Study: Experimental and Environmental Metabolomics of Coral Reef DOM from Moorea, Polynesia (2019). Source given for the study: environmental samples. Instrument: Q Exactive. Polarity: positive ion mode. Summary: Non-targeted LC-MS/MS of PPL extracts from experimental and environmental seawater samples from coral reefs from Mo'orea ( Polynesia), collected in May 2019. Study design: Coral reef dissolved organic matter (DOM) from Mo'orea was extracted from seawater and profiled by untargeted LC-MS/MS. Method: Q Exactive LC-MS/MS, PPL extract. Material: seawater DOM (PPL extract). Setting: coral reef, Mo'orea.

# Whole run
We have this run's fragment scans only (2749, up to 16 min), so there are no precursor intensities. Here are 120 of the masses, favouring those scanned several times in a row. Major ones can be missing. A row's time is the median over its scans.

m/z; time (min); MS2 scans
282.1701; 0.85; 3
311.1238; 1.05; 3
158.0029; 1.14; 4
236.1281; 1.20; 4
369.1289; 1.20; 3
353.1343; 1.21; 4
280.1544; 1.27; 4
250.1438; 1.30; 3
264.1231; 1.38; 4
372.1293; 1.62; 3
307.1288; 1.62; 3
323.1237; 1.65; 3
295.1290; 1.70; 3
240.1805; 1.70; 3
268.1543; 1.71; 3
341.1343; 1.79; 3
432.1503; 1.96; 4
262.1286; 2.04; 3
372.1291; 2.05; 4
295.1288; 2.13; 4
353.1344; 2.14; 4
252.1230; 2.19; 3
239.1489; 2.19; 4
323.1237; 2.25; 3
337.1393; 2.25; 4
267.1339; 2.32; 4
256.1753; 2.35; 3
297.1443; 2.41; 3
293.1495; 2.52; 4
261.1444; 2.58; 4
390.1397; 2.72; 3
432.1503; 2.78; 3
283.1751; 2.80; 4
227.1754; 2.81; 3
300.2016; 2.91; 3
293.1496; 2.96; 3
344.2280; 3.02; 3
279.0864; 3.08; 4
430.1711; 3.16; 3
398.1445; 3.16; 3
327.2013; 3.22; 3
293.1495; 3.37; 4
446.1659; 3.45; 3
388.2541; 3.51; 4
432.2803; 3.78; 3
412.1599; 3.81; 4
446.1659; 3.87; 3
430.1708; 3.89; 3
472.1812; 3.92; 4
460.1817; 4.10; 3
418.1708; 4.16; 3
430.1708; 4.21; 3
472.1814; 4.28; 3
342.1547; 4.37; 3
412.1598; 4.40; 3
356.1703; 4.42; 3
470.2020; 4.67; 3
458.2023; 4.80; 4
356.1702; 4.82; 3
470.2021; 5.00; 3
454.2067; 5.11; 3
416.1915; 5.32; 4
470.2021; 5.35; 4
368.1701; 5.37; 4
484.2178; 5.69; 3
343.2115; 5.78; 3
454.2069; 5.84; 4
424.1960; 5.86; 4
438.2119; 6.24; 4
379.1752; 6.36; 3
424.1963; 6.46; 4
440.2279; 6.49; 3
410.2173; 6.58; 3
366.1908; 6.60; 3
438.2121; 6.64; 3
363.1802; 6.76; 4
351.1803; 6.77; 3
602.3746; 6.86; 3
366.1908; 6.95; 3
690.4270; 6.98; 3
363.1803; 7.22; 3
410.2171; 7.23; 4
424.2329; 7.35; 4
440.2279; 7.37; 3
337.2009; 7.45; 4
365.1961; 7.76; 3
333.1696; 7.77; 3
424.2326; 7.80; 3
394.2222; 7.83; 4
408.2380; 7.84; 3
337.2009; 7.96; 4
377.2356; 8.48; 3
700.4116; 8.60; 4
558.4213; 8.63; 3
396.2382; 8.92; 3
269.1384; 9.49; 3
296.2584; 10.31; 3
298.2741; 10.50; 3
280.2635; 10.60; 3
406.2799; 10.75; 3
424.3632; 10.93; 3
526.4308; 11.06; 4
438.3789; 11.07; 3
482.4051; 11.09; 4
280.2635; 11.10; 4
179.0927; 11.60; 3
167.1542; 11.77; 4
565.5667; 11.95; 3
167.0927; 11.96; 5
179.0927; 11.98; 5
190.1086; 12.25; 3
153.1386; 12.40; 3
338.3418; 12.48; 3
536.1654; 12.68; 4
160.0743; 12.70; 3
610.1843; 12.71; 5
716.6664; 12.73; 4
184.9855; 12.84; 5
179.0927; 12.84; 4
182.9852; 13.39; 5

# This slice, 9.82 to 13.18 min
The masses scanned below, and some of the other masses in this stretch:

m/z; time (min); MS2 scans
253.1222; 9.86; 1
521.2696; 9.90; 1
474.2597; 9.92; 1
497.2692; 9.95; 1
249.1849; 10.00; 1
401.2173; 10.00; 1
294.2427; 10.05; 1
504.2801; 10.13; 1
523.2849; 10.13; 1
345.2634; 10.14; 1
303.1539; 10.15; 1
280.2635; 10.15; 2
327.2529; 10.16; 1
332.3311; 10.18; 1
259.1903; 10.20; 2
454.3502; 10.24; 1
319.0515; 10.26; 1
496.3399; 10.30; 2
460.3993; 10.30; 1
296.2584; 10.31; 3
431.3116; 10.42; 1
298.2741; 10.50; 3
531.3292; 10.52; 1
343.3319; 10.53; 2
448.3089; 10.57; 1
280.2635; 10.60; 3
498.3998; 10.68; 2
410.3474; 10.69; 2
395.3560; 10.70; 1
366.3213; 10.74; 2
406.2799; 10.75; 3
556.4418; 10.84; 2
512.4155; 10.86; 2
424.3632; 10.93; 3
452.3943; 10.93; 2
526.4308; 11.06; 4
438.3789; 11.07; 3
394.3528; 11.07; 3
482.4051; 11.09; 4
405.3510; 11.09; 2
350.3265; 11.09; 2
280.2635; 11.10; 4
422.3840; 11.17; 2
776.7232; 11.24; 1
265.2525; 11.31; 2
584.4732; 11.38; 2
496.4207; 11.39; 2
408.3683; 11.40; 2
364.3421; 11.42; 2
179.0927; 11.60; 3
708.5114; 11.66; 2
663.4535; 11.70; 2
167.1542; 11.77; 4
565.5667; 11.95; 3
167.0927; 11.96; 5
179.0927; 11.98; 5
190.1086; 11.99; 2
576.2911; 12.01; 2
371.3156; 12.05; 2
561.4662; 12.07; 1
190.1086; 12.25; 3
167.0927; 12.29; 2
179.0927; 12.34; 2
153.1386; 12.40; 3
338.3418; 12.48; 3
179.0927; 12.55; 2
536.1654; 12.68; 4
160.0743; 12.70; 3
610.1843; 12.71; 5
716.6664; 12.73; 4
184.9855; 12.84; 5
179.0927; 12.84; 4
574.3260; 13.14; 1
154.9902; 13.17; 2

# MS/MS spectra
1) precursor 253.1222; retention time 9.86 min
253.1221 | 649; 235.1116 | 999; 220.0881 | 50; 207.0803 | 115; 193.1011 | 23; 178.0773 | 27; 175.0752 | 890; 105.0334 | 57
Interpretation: Ion C17H17O2+, likely [M+H]+ of C17H16O2; structure open.
Peak formulas, by exact mass:
- 253.1221: precursor
- 235.1116: C17H15O+ loss of H2O
- 207.0803: C15H11O+ loss of C2H6O
- 175.0752: C11H11O2+ loss of C6H6
- 105.0334: C7H5O+ loss of C10H12O

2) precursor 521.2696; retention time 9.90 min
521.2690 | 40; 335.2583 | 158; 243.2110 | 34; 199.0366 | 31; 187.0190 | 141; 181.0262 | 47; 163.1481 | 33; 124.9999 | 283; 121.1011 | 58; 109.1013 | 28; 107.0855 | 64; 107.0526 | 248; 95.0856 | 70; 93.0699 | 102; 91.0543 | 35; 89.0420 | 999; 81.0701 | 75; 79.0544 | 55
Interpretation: Small ions: 121.1011 C9H13+, 107.0855 C8H11+, 95.0856 C7H11+, 93.0699 C7H9+, 81.0701 C6H9+, 79.0544 C6H7+. Candidate ion formulas, none certain: C25H46O7PS+, score 0.13. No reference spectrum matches.

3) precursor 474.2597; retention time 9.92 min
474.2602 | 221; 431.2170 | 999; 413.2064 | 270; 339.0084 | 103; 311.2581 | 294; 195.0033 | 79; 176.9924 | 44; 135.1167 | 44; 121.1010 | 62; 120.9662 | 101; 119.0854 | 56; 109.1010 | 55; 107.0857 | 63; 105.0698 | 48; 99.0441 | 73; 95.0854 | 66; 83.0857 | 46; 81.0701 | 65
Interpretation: Ion C21H42NNaO7P+, likely [M+Na]+ of C21H42NO7P; structure open. Likely class: Glycerophospholipids.
Peak formulas, by exact mass:
- 474.2602: precursor
- 431.2170: C19H37NaO7P+ loss of C2H5N
- 413.2064: C19H35NaO6P+ loss of C2H7NO
- 311.2581: C19H35O3+ loss of C2H7NNaO4P
- 195.0033: C3H9NaO6P+
- 176.9924: C3H7NaO5P+
- 135.1167: C10H15+
- 121.1010: C9H13+
- 119.0854: C9H11+
- 109.1010: C8H13+
- 107.0857: C8H11+
- 105.0698: C8H9+
- 99.0441: C5H7O2+
- 95.0854: C7H11+
- 83.0857: C6H11+
- 81.0701: C6H9+

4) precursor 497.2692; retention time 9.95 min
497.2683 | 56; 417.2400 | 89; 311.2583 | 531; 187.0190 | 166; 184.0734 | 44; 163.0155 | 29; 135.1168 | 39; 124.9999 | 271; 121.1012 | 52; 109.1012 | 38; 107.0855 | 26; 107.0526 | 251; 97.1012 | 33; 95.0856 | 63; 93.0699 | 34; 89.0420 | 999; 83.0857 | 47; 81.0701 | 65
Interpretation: Small ions: 121.1012 C9H13+, 95.0856 C7H11+, 81.0701 C6H9+. Candidate ion formulas, none certain: C28H42NaO4S+, score 0.14. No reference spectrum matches.

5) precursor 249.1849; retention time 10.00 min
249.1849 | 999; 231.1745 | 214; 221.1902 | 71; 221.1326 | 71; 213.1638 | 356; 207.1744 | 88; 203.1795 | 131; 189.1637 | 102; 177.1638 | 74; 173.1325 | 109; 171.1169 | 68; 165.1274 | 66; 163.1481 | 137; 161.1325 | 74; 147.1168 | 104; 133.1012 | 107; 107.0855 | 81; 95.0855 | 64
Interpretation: Ion C16H25O2+, likely [M+H]+ of C16H24O2; structure open.
Peak formulas, by exact mass:
- 249.1849: precursor
- 231.1745: C16H23O+ loss of H2O
- 221.1902: C15H25O+ loss of CO
- 213.1638: C16H21+ loss of 2 H2O
- 207.1744: C14H23O+ loss of C2H2O
- 203.1795: C15H23+ loss of CH2O2
- 189.1637: C14H21+ loss of C2H4O2
- 177.1638: C13H21+ loss of C3H4O2
- 173.1325: C13H17+ loss of C3H8O2
- 171.1169: C13H15+
- 165.1274: C11H17O+ loss of C5H8O
- 163.1481: C12H19+ loss of C4H6O2
- 161.1325: C12H17+ loss of C4H8O2
- 147.1168: C11H15+ loss of C5H10O2
- 133.1012: C10H13+ loss of C6H12O2
- 107.0855: C8H11+ loss of C8H14O2
- 95.0855: C7H11+ loss of C9H14O2

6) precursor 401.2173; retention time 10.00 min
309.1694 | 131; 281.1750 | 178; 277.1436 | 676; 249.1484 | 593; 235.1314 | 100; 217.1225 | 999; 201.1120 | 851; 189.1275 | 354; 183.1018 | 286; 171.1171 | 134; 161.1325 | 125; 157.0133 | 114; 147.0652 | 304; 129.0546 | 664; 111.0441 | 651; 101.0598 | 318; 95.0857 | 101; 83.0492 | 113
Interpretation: The ion is C20H33O8+.
Peak formulas, by exact mass:
- 309.1694: C17H25O5+ loss of C3H8O3
- 281.1750: C16H25O4+ loss of C4H8O4
- 249.1484: C15H21O3+ loss of C5H12O5
- 217.1225: C14H17O2+
- 201.1120: C10H17O4+
- 189.1275: C13H17O+
- 183.1018: C10H15O3+
- 171.1171: C13H15+
- 161.1325: C12H17+
- 157.0133: C6H5O5+
- 147.0652: C6H11O4+
- 129.0546: C6H9O3+
- 111.0441: C6H7O2+
- 101.0598: C5H9O2+
- 95.0857: C7H11+
- 83.0492: C5H7O+

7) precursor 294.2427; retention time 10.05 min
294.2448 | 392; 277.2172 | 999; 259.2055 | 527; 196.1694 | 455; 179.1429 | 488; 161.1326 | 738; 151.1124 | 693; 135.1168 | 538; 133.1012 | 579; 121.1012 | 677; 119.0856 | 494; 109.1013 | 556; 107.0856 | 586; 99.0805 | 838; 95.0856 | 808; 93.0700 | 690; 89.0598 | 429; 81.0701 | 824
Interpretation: The ion is C18H32NO2+.
Peak formulas, by exact mass:
- 294.2448: precursor
- 277.2172: C18H29O2+ loss of NH3
- 259.2055: C18H27O+ loss of H2O + NH3
- 196.1694: C12H22NO+ loss of C6H10O
- 179.1429: C12H19O+ loss of C6H13NO
- 161.1326: C12H17+ loss of C6H15NO2
- 151.1124: C10H15O+ loss of C8H17NO
- 135.1168: C10H15+ loss of C8H17NO2
- 133.1012: C10H13+ loss of C8H19NO2
- 121.1012: C9H13+ loss of C9H19NO2
- 119.0856: C9H11+ loss of C9H21NO2
- 109.1013: C8H13+ loss of C10H19NO2
- 107.0856: C8H11+ loss of C10H21NO2
- 99.0805: C6H11O+ loss of C12H21NO
- 95.0856: C7H11+ loss of C11H21NO2
- 93.0700: C7H9+
- 81.0701: C6H9+

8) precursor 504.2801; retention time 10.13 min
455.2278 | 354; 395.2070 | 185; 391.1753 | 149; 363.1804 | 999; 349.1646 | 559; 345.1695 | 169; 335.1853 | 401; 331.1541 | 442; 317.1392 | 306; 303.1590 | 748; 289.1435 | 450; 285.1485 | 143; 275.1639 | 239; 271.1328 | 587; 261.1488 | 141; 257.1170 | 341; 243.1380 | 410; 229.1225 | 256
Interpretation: Ion formula probably C24H42NO10+. This scan alone may not settle the call. Much of the strong signal is not assigned to this ion.

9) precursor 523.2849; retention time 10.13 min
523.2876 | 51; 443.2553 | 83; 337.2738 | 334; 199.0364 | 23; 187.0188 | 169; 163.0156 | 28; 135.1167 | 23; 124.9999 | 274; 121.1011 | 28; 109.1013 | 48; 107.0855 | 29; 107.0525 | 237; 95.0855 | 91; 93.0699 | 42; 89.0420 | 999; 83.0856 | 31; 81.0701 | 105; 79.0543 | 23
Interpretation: Small ions: 95.0855 C7H11+, 81.0701 C6H9+. No formula scored well. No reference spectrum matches.

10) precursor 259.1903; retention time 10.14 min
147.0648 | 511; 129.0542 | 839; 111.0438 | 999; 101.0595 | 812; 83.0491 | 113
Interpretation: [M+H]+ of C14H26O4; probably Mono(2-ethylhexyl) adipate, CCCCC(CC)COC(=O)CCCCC(=O)O or a near isomer. Likely class: Fatty Acyls.
Structure candidates for C14H26O4 [M+H]+, most likely first:
- Mono(2-ethylhexyl) adipate, CCCCC(CC)COC(=O)CCCCC(=O)O, p=20%
- Diisobutyl adipate, CC(C)COC(=O)CCCCC(=O)OCC(C)C, p=4%
- other, p=76%
Peak formulas, by exact mass:
- 147.0648: C6H11O4+ loss of C8H16
- 129.0542: C6H9O3+ loss of C8H18O
- 111.0438: C6H7O2+
- 101.0595: C5H9O2+ loss of C9H18O2
- 83.0491: C5H7O+ loss of C9H20O3

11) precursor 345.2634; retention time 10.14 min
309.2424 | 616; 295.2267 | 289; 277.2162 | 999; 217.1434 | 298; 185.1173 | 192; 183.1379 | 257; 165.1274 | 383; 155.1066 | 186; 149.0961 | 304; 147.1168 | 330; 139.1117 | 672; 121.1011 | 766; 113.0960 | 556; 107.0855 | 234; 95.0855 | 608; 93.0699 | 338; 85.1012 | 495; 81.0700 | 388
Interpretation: Tentatively the lipid FA 18:1;O3 methyl ester (C19H36O5, [M+H]+).
Peak formulas, by exact mass:
- 309.2424: C19H33O3+ loss of 2 H2O
- 295.2267: C18H31O3+
- 277.2162: C18H29O2+
- 217.1434: C11H21O4+ loss of C8H16O
- 185.1173: C10H17O3+ loss of C9H20O2
- 183.1379: C11H19O2+ loss of C8H18O3
- 165.1274: C11H17O+
- 155.1066: C9H15O2+ loss of C10H22O3
- 149.0961: C10H13O+
- 147.1168: C11H15+
- 139.1117: C9H15O+
- 121.1011: C9H13+
- 113.0960: C7H13O+
- 107.0855: C8H11+
- 95.0855: C7H11+
- 93.0699: C7H9+
- 85.1012: C6H13+
- 81.0700: C6H9+

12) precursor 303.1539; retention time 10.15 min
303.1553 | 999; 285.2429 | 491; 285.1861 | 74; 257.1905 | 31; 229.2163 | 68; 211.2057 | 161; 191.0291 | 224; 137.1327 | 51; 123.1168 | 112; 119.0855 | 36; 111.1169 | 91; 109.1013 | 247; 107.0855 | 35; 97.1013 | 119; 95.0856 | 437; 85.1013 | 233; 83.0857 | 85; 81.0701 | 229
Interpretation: Comes out with scan 10, and together they fit one molecule, C14H26O4, as [M+H]+ there and [M+2Na-H]+ here. Without that clue: Small ions: 137.1327 C10H17+, 123.1168 C9H15+, 119.0855 C9H11+, 111.1169 C8H15+, 109.1013 C8H13+, 107.0855 C8H11+, 97.1013 C7H13+, 95.0856 C7H11+, 85.1013 C6H13+, 83.0857 C6H11+, 81.0701 C6H9+. No formula scored well. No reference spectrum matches.

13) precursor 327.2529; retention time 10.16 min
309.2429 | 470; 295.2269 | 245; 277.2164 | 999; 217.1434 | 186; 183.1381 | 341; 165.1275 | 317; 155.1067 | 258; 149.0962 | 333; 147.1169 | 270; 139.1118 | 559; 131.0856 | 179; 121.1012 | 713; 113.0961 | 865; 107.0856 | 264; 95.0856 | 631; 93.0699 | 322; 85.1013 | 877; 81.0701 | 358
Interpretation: Elutes with scan 11, and the two masses fit one molecule, C19H36O5, as [M+H]+ there and [M+H-H2O]+ here. The ion is then C19H35O4+.
Peak formulas, by exact mass:
- 309.2429: C19H33O3+ loss of H2O
- 295.2269: C18H31O3+ loss of CH4O
- 277.2164: C18H29O2+
- 217.1434: C11H21O4+ loss of C8H14
- 183.1381: C11H19O2+ loss of C8H16O2
- 165.1275: C11H17O+ loss of C8H18O3
- 155.1067: C9H15O2+ loss of C10H20O2
- 149.0962: C10H13O+
- 147.1169: C11H15+
- 139.1118: C9H15O+ loss of C10H20O3
- 131.0856: C10H11+
- 121.1012: C9H13+
- 113.0961: C7H13O+
- 107.0856: C8H11+
- 95.0856: C7H11+
- 93.0699: C7H9+
- 85.1013: C6H13+
- 81.0701: C6H9+

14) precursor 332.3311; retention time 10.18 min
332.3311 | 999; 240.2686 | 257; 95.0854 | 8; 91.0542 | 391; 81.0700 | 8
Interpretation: The ion is C23H42N+. Likely class: Benzene and substituted derivatives.
Peak formulas, by exact mass:
- 332.3311: precursor
- 240.2686: C16H34N+ loss of C7H8
- 91.0542: C7H7+

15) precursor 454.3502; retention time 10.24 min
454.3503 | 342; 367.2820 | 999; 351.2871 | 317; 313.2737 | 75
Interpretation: Candidate ion formulas, none certain: C24H49NNaO5+, score 0.11. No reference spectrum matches.

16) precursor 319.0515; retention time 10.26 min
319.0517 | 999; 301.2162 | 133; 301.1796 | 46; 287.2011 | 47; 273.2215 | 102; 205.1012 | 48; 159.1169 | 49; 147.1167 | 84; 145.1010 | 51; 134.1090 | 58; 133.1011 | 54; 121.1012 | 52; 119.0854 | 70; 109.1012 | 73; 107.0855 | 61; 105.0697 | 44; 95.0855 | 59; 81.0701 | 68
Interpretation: Small ions: 109.1012 C8H13+, 107.0855 C8H11+, 105.0697 C8H9+, 95.0855 C7H11+, 81.0701 C6H9+. No formula scored well. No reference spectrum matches.

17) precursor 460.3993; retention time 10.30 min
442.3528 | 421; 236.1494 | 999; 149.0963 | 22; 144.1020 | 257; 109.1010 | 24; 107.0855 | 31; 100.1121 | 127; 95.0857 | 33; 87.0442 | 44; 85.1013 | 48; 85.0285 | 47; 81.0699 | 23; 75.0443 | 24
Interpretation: Small ions: 144.1020 C7H14NO2+, 100.1121 C6H14N+. No formula scored well. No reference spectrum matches.

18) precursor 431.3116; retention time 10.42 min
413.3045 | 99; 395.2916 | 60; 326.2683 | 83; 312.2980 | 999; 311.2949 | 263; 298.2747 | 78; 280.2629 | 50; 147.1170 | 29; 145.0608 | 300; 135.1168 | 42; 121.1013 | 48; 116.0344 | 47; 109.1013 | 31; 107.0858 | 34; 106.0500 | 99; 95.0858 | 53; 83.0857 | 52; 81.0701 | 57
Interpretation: Ion C22H43N2O6+, likely [M+H]+ of C22H42N2O6; structure open.

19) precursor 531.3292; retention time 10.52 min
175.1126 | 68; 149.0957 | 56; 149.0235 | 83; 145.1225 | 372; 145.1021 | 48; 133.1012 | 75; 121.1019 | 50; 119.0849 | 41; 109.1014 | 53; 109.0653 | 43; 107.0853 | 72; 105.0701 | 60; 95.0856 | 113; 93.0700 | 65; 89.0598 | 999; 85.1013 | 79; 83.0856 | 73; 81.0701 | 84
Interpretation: Ion formula probably C29H48NaO7+.
Peak formulas, by exact mass:
- 175.1126: C12H15O+
- 149.0957: C10H13O+
- 149.0235: C8H5O3+
- 145.1225: C8H17O2+
- 145.1021: C11H13+
- 133.1012: C10H13+
- 121.1019: C9H13+
- 119.0849: C9H11+
- 109.1014: C8H13+
- 109.0653: C7H9O+
- 107.0853: C8H11+
- 105.0701: C8H9+
- 95.0856: C7H11+
- 93.0700: C7H9+
- 85.1013: C6H13+
- 83.0856: C6H11+
- 81.0701: C6H9+

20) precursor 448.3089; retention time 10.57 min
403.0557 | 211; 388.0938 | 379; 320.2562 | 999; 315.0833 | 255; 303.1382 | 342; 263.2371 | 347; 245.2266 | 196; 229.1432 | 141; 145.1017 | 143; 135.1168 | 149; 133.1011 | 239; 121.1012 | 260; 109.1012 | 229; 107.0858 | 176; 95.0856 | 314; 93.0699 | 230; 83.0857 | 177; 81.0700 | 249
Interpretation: Ion formula probably C23H46NO5S+.
Peak formulas, by exact mass:
- 263.2371: C18H31O+
- 245.2266: C18H29+
- 229.1432: C12H21O4+
- 145.1017: C11H13+
- 135.1168: C10H15+
- 133.1011: C10H13+
- 121.1012: C9H13+
- 109.1012: C8H13+
- 107.0858: C8H11+
- 95.0856: C7H11+
- 93.0699: C7H9+
- 83.0857: C6H11+
- 81.0700: C6H9+

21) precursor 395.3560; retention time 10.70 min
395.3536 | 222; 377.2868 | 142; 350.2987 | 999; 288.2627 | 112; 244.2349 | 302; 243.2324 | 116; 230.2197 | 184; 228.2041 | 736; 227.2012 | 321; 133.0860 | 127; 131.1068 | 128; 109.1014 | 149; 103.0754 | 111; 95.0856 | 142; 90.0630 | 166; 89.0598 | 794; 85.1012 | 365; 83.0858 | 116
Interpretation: Ion formula probably C21H48NO5+. What was isolated is the M+1 isotope of that ion.

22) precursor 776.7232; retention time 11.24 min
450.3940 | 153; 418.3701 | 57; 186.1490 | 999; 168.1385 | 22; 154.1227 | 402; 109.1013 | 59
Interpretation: Small ions: 154.1227 C9H16NO+, 109.1013 C8H13+. No formula scored well. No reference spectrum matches.

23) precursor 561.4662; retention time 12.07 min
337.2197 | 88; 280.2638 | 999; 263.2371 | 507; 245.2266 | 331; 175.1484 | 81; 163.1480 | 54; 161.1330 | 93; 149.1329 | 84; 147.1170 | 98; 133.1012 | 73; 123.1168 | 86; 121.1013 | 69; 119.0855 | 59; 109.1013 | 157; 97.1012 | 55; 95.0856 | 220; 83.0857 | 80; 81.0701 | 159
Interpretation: Small ions: 163.1480 C12H19+, 161.1330 C12H17+, 149.1329 C11H17+, 147.1170 C11H15+, 133.1012 C10H13+, 123.1168 C9H15+, 121.1013 C9H13+, 119.0855 C9H11+, 109.1013 C8H13+, 97.1012 C7H13+, 95.0856 C7H11+, 83.0857 C6H11+, 81.0701 C6H9+. No formula scored well. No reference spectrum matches.

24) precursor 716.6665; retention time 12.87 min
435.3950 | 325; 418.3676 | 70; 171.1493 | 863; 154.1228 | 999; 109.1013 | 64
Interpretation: Small ions: 171.1493 C9H19N2O+, 154.1228 C9H16NO+, 109.1013 C8H13+. Candidate ion formulas, none certain: C45H86N3O3+, score 0.45. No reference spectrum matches.

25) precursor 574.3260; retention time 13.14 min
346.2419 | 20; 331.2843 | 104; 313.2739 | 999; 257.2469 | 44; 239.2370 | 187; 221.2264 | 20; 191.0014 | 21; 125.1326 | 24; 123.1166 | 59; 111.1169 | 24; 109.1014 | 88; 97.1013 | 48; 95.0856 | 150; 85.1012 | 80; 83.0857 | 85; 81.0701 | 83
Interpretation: Tentatively the lipid SQMG 16:0 (C25H48O11S, [M+NH4]+).
Peak formulas, by exact mass:
- 331.2843: C19H39O4+
- 313.2739: C19H37O3+
- 257.2469: C16H33O2+
- 239.2370: C16H31O+
- 123.1166: C9H15+
- 109.1014: C8H13+
- 97.1013: C7H13+
- 95.0856: C7H11+
- 85.1012: C6H13+
- 83.0857: C6H11+
- 81.0701: C6H9+

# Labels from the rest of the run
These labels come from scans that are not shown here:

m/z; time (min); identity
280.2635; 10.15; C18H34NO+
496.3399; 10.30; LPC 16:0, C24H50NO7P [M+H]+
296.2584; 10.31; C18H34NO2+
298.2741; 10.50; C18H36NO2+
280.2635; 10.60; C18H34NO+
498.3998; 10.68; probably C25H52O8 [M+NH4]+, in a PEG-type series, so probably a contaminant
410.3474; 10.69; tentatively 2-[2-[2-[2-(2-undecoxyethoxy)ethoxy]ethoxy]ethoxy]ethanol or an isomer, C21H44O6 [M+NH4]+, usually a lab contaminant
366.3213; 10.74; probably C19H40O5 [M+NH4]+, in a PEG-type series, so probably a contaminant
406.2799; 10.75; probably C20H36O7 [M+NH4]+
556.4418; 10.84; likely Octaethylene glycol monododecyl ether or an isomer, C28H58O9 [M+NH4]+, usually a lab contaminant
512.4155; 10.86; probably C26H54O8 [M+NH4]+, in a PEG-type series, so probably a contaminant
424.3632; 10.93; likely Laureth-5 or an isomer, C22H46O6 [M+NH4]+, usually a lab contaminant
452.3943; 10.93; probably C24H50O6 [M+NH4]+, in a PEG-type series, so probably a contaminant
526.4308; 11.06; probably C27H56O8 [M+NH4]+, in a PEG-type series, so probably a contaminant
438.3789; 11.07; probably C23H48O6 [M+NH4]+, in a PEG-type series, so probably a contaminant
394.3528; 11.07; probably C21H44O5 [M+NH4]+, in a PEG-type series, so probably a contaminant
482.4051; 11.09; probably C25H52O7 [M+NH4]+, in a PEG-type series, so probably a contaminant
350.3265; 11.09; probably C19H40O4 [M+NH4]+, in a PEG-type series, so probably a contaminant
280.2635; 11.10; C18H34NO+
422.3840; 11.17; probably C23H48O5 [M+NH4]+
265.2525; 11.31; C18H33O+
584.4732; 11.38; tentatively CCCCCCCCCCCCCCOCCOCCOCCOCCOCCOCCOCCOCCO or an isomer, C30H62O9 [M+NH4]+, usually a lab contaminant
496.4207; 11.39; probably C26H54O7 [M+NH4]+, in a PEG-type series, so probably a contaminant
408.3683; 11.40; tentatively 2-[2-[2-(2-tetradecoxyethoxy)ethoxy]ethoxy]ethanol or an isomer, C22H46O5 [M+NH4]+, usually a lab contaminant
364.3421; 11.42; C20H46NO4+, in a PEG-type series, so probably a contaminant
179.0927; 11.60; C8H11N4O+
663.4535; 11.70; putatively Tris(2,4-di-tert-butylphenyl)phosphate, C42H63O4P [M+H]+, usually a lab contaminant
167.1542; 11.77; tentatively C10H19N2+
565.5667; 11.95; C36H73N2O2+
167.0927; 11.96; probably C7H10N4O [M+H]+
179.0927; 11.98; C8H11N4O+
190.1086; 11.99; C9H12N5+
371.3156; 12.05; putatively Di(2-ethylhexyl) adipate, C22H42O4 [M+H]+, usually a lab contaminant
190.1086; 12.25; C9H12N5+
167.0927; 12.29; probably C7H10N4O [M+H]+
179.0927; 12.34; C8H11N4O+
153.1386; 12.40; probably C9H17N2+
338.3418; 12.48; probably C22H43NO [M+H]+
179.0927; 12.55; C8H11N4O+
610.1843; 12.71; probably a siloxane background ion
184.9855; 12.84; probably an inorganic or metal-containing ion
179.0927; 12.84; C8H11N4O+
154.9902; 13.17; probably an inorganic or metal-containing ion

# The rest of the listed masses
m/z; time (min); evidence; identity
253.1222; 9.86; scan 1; probably C17H16O2 [M+H]+
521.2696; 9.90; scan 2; unknown
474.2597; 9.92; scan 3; probably C21H42NO7P [M+Na]+
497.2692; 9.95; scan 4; unknown
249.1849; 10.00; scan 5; probably C16H24O2 [M+H]+
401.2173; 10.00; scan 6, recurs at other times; C20H33O8+ (perhaps background, or a peak's tail)
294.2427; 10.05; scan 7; C18H32NO2+
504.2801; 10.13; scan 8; tentatively C24H42NO10+ (the spectrum may be mixed)
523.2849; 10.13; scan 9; unknown
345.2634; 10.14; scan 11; tentatively FA 18:1;O3 methyl ester, C19H36O5 [M+H]+
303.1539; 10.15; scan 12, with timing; probably [M+2Na-H]+ of the molecule that gives 259.1903 (likely Mono(2-ethylhexyl) adipate or an isomer), usually a lab contaminant
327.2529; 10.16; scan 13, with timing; probably [M+H-H2O]+ of the molecule that gives 345.2634 (tentatively FA 18:1;O3 methyl ester)
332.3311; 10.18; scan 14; C23H42N+
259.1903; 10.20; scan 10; likely Mono(2-ethylhexyl) adipate or an isomer, C14H26O4 [M+H]+, usually a lab contaminant
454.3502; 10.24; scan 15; unknown
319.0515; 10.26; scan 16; unknown
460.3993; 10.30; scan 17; unknown
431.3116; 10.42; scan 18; probably C22H42N2O6 [M+H]+
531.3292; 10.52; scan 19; tentatively C29H48NaO7+
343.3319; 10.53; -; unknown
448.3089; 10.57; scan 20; tentatively C23H46NO5S+
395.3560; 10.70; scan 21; perhaps an isotope peak of C21H48NO5+
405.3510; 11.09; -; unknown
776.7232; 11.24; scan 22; unknown
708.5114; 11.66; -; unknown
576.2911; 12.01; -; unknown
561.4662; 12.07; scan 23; unknown
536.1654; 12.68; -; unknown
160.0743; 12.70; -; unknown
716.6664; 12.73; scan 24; unknown
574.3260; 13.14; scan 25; tentatively SQMG 16:0, C25H48O11S [M+NH4]+

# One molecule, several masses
- At 10.14 min, 2 masses probably come from one molecule, tentatively FA 18:1;O3 methyl ester (C19H36O5): 345.2634 [M+H]+ and 327.2529 [M+H-H2O]+.
- At 10.20 min, 2 masses probably come from one molecule, likely Mono(2-ethylhexyl) adipate or an isomer (C14H26O4), usually a lab contaminant: 259.1903 [M+H]+ and 303.1539 [M+2Na-H]+.